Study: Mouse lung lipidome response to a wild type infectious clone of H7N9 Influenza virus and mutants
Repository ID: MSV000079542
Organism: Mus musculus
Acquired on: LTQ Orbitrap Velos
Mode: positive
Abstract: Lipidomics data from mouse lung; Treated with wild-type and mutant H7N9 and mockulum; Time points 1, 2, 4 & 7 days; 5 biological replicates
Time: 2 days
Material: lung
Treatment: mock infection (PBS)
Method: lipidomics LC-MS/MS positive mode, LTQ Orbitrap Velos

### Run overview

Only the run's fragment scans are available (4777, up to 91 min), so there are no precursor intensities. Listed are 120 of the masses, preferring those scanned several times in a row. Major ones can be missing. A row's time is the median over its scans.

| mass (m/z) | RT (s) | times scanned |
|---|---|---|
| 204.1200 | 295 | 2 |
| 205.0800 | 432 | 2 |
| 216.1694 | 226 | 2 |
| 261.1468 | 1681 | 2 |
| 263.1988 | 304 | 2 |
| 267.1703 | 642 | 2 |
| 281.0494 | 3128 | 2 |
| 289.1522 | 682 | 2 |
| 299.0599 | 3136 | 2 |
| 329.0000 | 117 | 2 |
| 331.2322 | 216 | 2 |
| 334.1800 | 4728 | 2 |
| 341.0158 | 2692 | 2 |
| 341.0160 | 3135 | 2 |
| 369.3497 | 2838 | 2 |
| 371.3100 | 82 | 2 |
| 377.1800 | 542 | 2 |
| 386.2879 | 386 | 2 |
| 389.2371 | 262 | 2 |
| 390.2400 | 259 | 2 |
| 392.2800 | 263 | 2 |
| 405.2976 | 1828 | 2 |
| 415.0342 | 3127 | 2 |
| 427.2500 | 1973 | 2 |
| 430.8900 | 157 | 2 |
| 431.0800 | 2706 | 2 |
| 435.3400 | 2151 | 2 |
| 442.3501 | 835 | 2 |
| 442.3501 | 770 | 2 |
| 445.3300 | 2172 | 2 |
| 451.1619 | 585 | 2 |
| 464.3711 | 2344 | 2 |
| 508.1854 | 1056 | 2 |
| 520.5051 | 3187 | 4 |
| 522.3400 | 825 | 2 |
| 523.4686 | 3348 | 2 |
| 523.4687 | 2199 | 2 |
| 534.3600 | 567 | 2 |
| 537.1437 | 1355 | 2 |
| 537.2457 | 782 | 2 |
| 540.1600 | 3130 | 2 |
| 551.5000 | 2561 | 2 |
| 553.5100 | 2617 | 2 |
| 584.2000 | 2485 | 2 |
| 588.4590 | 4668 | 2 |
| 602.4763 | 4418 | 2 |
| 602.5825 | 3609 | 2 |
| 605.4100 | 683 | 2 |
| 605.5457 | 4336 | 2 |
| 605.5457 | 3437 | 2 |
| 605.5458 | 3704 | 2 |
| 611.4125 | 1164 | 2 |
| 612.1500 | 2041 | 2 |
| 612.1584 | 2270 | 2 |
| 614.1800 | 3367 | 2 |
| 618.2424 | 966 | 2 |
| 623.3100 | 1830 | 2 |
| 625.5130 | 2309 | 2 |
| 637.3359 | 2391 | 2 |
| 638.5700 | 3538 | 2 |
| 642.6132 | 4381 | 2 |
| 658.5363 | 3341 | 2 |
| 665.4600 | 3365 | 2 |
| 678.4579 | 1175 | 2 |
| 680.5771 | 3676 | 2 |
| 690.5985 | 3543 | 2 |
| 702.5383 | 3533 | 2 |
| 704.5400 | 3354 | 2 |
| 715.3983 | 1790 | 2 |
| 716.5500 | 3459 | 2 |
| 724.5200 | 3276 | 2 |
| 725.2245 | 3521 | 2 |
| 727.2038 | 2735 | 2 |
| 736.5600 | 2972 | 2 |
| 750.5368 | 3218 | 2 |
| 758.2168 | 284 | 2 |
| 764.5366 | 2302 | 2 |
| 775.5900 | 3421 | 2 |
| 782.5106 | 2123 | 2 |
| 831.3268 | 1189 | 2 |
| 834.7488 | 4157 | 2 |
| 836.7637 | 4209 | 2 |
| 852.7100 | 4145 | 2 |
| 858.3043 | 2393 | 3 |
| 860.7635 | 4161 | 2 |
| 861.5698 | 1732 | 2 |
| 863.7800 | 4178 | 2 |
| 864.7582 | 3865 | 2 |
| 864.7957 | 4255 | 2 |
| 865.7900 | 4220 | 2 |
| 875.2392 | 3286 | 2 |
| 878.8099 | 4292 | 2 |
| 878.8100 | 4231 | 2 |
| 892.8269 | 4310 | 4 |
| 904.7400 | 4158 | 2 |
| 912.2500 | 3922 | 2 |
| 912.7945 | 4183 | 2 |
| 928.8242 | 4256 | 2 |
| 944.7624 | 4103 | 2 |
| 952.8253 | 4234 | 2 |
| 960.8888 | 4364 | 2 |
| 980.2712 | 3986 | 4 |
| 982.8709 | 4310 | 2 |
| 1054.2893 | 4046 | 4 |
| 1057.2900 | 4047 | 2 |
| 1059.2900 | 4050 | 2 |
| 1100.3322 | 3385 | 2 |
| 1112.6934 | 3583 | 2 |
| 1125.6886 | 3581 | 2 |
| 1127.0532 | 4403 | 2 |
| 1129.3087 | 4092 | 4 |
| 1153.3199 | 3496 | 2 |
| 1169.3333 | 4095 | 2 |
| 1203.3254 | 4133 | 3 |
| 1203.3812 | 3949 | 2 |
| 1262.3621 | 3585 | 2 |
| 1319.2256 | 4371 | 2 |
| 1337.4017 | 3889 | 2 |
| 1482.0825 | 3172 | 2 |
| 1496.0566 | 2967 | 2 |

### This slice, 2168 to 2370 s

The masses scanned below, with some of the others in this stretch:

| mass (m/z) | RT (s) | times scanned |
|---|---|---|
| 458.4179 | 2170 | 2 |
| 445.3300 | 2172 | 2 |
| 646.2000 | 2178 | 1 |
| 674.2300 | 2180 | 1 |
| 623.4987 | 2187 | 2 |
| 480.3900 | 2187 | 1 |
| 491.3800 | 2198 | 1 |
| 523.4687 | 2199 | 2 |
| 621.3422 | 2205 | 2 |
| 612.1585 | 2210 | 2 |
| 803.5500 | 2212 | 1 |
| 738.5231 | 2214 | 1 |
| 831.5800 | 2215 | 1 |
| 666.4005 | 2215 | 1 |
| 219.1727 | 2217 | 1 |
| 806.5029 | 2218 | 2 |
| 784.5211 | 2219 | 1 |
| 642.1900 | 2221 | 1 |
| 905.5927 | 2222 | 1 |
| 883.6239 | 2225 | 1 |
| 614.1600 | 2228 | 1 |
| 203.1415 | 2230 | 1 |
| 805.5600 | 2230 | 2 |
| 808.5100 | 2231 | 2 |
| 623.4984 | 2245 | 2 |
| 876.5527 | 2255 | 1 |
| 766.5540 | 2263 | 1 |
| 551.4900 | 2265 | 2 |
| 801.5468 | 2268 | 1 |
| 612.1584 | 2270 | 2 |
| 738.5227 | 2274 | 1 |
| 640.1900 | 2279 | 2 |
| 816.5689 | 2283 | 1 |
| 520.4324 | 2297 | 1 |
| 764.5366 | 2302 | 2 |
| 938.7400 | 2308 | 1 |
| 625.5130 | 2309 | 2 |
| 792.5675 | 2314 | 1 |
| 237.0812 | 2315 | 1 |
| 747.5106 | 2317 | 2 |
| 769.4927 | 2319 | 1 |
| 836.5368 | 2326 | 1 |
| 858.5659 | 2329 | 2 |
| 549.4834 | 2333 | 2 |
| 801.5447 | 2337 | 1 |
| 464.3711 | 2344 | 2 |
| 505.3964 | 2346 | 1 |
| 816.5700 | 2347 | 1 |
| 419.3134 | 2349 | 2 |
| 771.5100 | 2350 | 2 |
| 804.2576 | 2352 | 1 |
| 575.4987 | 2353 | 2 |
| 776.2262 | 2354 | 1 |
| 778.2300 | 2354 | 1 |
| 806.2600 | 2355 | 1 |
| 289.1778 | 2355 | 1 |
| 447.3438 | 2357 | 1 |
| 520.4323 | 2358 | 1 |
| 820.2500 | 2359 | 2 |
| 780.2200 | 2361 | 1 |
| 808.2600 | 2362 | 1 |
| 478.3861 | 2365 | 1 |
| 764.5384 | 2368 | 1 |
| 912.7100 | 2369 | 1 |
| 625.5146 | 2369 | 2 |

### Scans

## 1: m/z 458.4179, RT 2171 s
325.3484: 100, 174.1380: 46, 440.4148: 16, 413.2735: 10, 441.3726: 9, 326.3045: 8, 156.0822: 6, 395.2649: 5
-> The ion is C27H56NO4+. This scan alone may not settle the call.

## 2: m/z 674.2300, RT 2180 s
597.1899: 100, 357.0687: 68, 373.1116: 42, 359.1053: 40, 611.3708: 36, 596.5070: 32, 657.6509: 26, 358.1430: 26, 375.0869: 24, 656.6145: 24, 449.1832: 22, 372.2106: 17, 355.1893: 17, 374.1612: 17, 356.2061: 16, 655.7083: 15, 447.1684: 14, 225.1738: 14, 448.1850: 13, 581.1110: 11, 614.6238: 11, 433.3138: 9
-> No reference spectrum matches. Tentative formulas, best first: C35H36N3O11+ 0.09.

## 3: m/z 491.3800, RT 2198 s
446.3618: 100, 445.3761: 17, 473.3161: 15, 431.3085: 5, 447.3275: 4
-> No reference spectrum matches. Tentative formulas, best first: C29H51N2O4+ 0.65. If right, neutral C29H50N2O4, [M+H]+. Assuming C29H51N2O4+: peaks explained: 446.3618 C28H48NO3+, 445.3761 C28H49N2O2+. Losses from the precursor: CH2O2 to 445.3761.

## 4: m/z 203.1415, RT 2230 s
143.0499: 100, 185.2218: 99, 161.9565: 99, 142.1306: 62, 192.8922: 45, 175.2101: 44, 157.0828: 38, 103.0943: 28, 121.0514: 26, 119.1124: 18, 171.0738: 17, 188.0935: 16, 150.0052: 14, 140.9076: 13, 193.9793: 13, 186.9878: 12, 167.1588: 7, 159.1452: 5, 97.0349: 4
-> The ion is C14H19O+. This scan alone may not settle the call. Some main peaks are unassigned, so the spectrum may be mixed.

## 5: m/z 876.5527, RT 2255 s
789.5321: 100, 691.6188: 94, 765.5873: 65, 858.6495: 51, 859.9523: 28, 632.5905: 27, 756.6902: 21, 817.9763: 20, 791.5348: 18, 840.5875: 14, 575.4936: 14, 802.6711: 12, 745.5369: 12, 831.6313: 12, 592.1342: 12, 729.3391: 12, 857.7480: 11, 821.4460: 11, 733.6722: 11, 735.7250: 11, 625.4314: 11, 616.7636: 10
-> Best ion formula, uncertain: C45H83NO13P+.

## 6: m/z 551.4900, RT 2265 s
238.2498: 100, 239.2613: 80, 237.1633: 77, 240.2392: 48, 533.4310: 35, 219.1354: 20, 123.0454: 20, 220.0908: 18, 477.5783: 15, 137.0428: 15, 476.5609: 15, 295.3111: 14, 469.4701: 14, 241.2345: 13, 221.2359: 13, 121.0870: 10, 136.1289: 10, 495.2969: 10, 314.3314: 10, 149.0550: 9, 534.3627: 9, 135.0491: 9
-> Best ion formula, uncertain: C35H65O4+. What was isolated is the M+2 isotope of that ion.

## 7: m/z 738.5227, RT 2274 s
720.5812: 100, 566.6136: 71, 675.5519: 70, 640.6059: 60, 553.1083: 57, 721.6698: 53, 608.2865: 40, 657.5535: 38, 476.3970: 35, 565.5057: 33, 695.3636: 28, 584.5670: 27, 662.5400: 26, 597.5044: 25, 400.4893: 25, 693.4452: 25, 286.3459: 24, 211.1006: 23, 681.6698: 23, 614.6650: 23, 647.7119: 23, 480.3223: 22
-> Best ion formula, uncertain: C38H77NO10P+. Some main peaks are unassigned, so the spectrum may be mixed.

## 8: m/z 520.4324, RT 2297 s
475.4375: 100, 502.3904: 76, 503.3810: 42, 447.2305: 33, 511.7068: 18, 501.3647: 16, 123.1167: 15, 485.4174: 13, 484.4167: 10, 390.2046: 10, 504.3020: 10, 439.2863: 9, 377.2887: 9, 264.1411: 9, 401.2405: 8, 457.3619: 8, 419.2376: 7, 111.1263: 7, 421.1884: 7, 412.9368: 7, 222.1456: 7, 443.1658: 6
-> Best ion formula, uncertain: C32H58NO4+. Some main peaks are unassigned, so the spectrum may be mixed.

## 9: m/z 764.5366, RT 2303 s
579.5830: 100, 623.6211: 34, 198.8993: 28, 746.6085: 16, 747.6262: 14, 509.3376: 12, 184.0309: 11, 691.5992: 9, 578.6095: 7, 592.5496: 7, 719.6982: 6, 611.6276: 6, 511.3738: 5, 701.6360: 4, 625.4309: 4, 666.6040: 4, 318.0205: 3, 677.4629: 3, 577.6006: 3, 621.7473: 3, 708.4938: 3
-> A weak lead: PS 34:0, C40H78NO10P, [M+H]+. This scan alone may not settle the call.
Peak formulas, by exact mass:
511.3738 C26H56O7P+

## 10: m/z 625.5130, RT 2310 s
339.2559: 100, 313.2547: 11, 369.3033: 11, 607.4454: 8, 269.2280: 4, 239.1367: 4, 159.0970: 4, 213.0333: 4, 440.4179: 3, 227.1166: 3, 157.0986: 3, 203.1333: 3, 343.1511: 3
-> The ion is C41H69O4+. This scan alone may not settle the call.

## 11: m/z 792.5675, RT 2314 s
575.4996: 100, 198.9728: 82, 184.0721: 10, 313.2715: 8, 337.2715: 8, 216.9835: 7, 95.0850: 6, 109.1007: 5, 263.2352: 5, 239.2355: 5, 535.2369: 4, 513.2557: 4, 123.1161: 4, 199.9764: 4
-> Best ion formula, uncertain: C42H83NO10P+.
Peak formulas, by exact mass:
95.0850 C7H11+
109.1007 C8H13+
184.0721 C5H15NO4P+
239.2355 C16H31O+
263.2352 C18H31O+
313.2715 C19H37O3+
337.2715 C21H37O3+
575.4996 C37H67O4+

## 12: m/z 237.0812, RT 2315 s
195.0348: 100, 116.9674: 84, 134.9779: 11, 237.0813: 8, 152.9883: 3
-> Reads as inorganic or metal-containing ion.

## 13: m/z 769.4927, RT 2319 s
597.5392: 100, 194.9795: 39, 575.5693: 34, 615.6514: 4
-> Best ion formula, uncertain: C40H75NaO10P+. This scan alone may not settle the call.

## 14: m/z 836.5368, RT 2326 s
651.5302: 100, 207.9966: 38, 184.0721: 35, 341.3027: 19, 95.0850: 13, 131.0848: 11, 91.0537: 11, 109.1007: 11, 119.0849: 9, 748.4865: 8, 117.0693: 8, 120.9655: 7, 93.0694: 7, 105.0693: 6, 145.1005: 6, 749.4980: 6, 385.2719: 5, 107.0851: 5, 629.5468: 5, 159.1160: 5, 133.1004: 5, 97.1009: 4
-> A weak lead: PS 40:6, C46H78NO10P, [M+H]+.
Peak formulas, by exact mass:
91.0537 C7H7+
93.0694 C7H9+
95.0850 C7H11+
97.1009 C7H13+
105.0693 C8H9+
107.0851 C8H11+
109.1007 C8H13+
117.0693 C9H9+
119.0849 C9H11+
131.0848 C10H11+
133.1004 C10H13+
145.1005 C11H13+
159.1160 C12H15+
184.0721 C5H15NO4P+
341.3027 C21H41O3+
385.2719 C25H37O3+
629.5468 C41H73O4+
748.4865 C42H71NO8P+

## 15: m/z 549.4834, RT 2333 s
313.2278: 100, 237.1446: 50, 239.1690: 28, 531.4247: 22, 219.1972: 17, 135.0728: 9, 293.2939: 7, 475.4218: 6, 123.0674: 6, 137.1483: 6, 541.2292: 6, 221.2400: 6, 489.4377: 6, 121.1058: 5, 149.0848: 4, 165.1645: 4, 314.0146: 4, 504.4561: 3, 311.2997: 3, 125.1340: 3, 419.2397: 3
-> The ion is C35H65O4+. This scan alone may not settle the call. Some main peaks are unassigned, so the spectrum may be mixed.

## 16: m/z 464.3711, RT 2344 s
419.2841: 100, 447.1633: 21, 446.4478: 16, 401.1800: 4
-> Best ion formula, uncertain: C28H50NO4+. This scan alone may not settle the call. Some main peaks are unassigned, so the spectrum may be mixed.

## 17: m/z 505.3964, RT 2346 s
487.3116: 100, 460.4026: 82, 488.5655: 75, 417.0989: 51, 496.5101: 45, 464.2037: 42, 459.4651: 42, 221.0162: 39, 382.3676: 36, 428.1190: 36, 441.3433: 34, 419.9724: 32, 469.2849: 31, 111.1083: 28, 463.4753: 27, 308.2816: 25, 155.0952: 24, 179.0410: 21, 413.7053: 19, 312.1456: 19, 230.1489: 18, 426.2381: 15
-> Best ion formula, uncertain: C30H53N2O4+. This scan alone may not settle the call. Some main peaks are unassigned, so the spectrum may be mixed.

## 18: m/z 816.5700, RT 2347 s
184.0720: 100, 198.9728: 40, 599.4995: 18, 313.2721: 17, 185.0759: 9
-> Likely the lipid PS 38:2 (C44H82NO10P, [M+H]+).
Peak formulas, by exact mass:
184.0720 C5H15NO4P+
313.2721 C19H37O3+
599.4995 C39H67O4+

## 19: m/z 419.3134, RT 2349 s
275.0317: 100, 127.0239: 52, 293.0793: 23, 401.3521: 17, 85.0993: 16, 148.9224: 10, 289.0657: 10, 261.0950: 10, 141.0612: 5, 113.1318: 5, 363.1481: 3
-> Best ion formula, uncertain: C26H43O4+. This scan alone may not settle the call. Some main peaks are unassigned, so the spectrum may be mixed.

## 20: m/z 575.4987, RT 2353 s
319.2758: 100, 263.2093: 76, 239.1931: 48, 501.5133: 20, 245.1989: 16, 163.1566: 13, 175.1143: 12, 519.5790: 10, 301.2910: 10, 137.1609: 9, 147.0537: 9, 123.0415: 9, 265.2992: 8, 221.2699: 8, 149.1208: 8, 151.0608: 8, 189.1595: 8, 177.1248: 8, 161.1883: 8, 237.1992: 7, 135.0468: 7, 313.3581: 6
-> The ion is C37H67O4+. This scan alone may not settle the call. Some main peaks are unassigned, so the spectrum may be mixed.

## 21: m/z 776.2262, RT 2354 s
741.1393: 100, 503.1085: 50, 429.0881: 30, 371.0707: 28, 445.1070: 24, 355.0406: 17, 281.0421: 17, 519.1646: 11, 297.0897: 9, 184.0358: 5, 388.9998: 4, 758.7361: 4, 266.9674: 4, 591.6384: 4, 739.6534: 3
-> Reads as siloxane background ion. This scan alone may not settle the call.

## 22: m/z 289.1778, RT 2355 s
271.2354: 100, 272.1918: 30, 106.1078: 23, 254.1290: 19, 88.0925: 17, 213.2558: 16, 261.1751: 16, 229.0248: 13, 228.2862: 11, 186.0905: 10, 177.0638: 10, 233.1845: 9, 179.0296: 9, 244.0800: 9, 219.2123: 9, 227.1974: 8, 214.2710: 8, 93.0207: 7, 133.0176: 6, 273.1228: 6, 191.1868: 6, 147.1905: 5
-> Best ion formula, uncertain: C18H25O3+. This scan alone may not settle the call. Some main peaks are unassigned, so the spectrum may be mixed.

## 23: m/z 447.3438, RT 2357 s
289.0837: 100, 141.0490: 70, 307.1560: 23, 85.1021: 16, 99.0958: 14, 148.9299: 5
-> Best ion formula, uncertain: C28H47O4+. Some main peaks are unassigned, so the spectrum may be mixed.

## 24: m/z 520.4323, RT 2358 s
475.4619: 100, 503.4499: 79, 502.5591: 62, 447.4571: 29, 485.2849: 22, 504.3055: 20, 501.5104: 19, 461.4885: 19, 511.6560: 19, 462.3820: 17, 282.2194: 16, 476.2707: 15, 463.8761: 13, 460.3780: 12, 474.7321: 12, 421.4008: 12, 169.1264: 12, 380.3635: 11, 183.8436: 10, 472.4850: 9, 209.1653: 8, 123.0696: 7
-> Best ion formula, uncertain: C32H58NO4+. Some main peaks are unassigned, so the spectrum may be mixed.

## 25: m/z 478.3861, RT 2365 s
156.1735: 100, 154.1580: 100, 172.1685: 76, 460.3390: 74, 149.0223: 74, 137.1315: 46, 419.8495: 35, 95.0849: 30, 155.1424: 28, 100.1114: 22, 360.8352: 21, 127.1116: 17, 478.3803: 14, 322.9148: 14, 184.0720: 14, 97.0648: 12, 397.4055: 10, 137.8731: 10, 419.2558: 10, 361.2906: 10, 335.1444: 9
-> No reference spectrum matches. Tentative formulas, best first: C29H52NO4+ 0.70. Assuming C29H52NO4+: fragments: 172.1685 C10H22NO+, 156.1735 C10H22N+, 155.1424 C10H19O+, 154.1580 C10H20N+, 149.0223 C8H5O3+, 137.1315 C10H17+, 127.1116 C8H15O+, 100.1114 C6H14N+, 97.0648 C6H9O+, 95.0849 C7H11+.

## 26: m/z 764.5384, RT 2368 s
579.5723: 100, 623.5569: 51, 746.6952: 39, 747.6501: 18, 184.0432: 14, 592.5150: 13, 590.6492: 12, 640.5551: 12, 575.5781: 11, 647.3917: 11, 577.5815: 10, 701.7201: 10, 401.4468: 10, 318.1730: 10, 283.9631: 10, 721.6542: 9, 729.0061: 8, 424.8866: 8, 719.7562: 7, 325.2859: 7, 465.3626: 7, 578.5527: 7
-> Best ion formula, uncertain: C40H79NO10P+.

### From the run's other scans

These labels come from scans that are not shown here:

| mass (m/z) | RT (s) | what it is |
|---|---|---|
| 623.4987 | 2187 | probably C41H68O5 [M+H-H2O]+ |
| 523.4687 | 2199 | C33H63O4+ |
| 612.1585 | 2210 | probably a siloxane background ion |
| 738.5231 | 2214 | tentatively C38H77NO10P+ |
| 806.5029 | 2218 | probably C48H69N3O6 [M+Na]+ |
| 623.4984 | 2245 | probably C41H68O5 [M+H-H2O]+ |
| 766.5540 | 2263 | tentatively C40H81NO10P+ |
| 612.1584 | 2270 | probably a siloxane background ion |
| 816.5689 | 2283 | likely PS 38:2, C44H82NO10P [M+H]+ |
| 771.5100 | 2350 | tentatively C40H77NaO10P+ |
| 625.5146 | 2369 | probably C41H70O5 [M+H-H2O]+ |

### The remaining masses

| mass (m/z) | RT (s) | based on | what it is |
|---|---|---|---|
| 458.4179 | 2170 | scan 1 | probably C27H56NO4+ |
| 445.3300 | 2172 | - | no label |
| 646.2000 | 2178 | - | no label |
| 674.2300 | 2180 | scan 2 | no label |
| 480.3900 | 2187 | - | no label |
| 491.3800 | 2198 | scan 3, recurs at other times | no label (perhaps background, or a peak's tail) |
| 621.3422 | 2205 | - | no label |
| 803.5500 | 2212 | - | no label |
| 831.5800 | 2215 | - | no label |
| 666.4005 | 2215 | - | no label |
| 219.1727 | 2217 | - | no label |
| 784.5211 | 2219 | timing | probably [M+H]+ of the molecule that gives 806.5029 (C48H69N3O6) |
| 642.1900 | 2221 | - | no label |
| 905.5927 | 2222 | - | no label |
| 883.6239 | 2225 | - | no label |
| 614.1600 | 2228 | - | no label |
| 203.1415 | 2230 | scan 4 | probably C14H19O+ (the spectrum may be mixed) |
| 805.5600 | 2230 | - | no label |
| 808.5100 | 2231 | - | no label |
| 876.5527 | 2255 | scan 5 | tentatively C45H83NO13P+ |
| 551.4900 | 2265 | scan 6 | perhaps an isotope peak of C35H65O4+ |
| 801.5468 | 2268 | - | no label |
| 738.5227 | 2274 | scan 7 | tentatively C38H77NO10P+ (the spectrum may be mixed) |
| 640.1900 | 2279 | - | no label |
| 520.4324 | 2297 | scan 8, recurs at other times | tentatively C32H58NO4+ (the spectrum may be mixed) (perhaps background, or a peak's tail) |
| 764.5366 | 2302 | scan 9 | tentatively PS 34:0, C40H78NO10P [M+H]+ |
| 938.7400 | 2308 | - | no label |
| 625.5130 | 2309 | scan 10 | probably C41H69O4+ |
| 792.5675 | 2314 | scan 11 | tentatively C42H83NO10P+ |
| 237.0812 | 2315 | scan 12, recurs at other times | probably an inorganic or metal-containing ion (perhaps background, or a peak's tail) |
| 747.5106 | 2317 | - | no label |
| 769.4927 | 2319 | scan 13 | tentatively C40H75NaO10P+ |
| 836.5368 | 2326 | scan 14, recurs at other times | tentatively PS 40:6, C46H78NO10P [M+H]+ (perhaps background, or a peak's tail) |
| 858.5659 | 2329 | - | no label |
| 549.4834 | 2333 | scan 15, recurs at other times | probably C35H65O4+ (the spectrum may be mixed) (perhaps background, or a peak's tail) |
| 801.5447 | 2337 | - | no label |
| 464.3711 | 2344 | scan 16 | tentatively C28H50NO4+ (the spectrum may be mixed) |
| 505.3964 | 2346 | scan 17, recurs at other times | tentatively C30H53N2O4+ (the spectrum may be mixed) (perhaps background, or a peak's tail) |
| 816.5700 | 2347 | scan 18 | likely PS 38:2, C44H82NO10P [M+H]+ |
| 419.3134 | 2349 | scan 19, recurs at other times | tentatively C26H43O4+ (the spectrum may be mixed) (perhaps background, or a peak's tail) |
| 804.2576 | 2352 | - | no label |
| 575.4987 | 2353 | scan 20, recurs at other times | probably C37H67O4+ (the spectrum may be mixed) (perhaps background, or a peak's tail) |
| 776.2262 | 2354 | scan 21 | probably a siloxane background ion |
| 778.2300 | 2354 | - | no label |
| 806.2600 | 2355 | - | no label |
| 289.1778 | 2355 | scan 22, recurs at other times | tentatively C18H25O3+ (the spectrum may be mixed) (perhaps background, or a peak's tail) |
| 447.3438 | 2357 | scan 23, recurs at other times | tentatively C28H47O4+ (the spectrum may be mixed) (perhaps background, or a peak's tail) |
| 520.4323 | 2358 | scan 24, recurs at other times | tentatively C32H58NO4+ (the spectrum may be mixed) (perhaps background, or a peak's tail) |
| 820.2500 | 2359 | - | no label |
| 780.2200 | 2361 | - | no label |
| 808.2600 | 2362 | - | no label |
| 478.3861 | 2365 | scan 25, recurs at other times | no label (perhaps background, or a peak's tail) |
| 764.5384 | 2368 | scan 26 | tentatively C40H79NO10P+ |
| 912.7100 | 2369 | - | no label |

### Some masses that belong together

- At 2218 s, 2 masses probably come from one molecule, C48H69N3O6: 806.5029 [M+Na]+ and 784.5211 [M+H]+.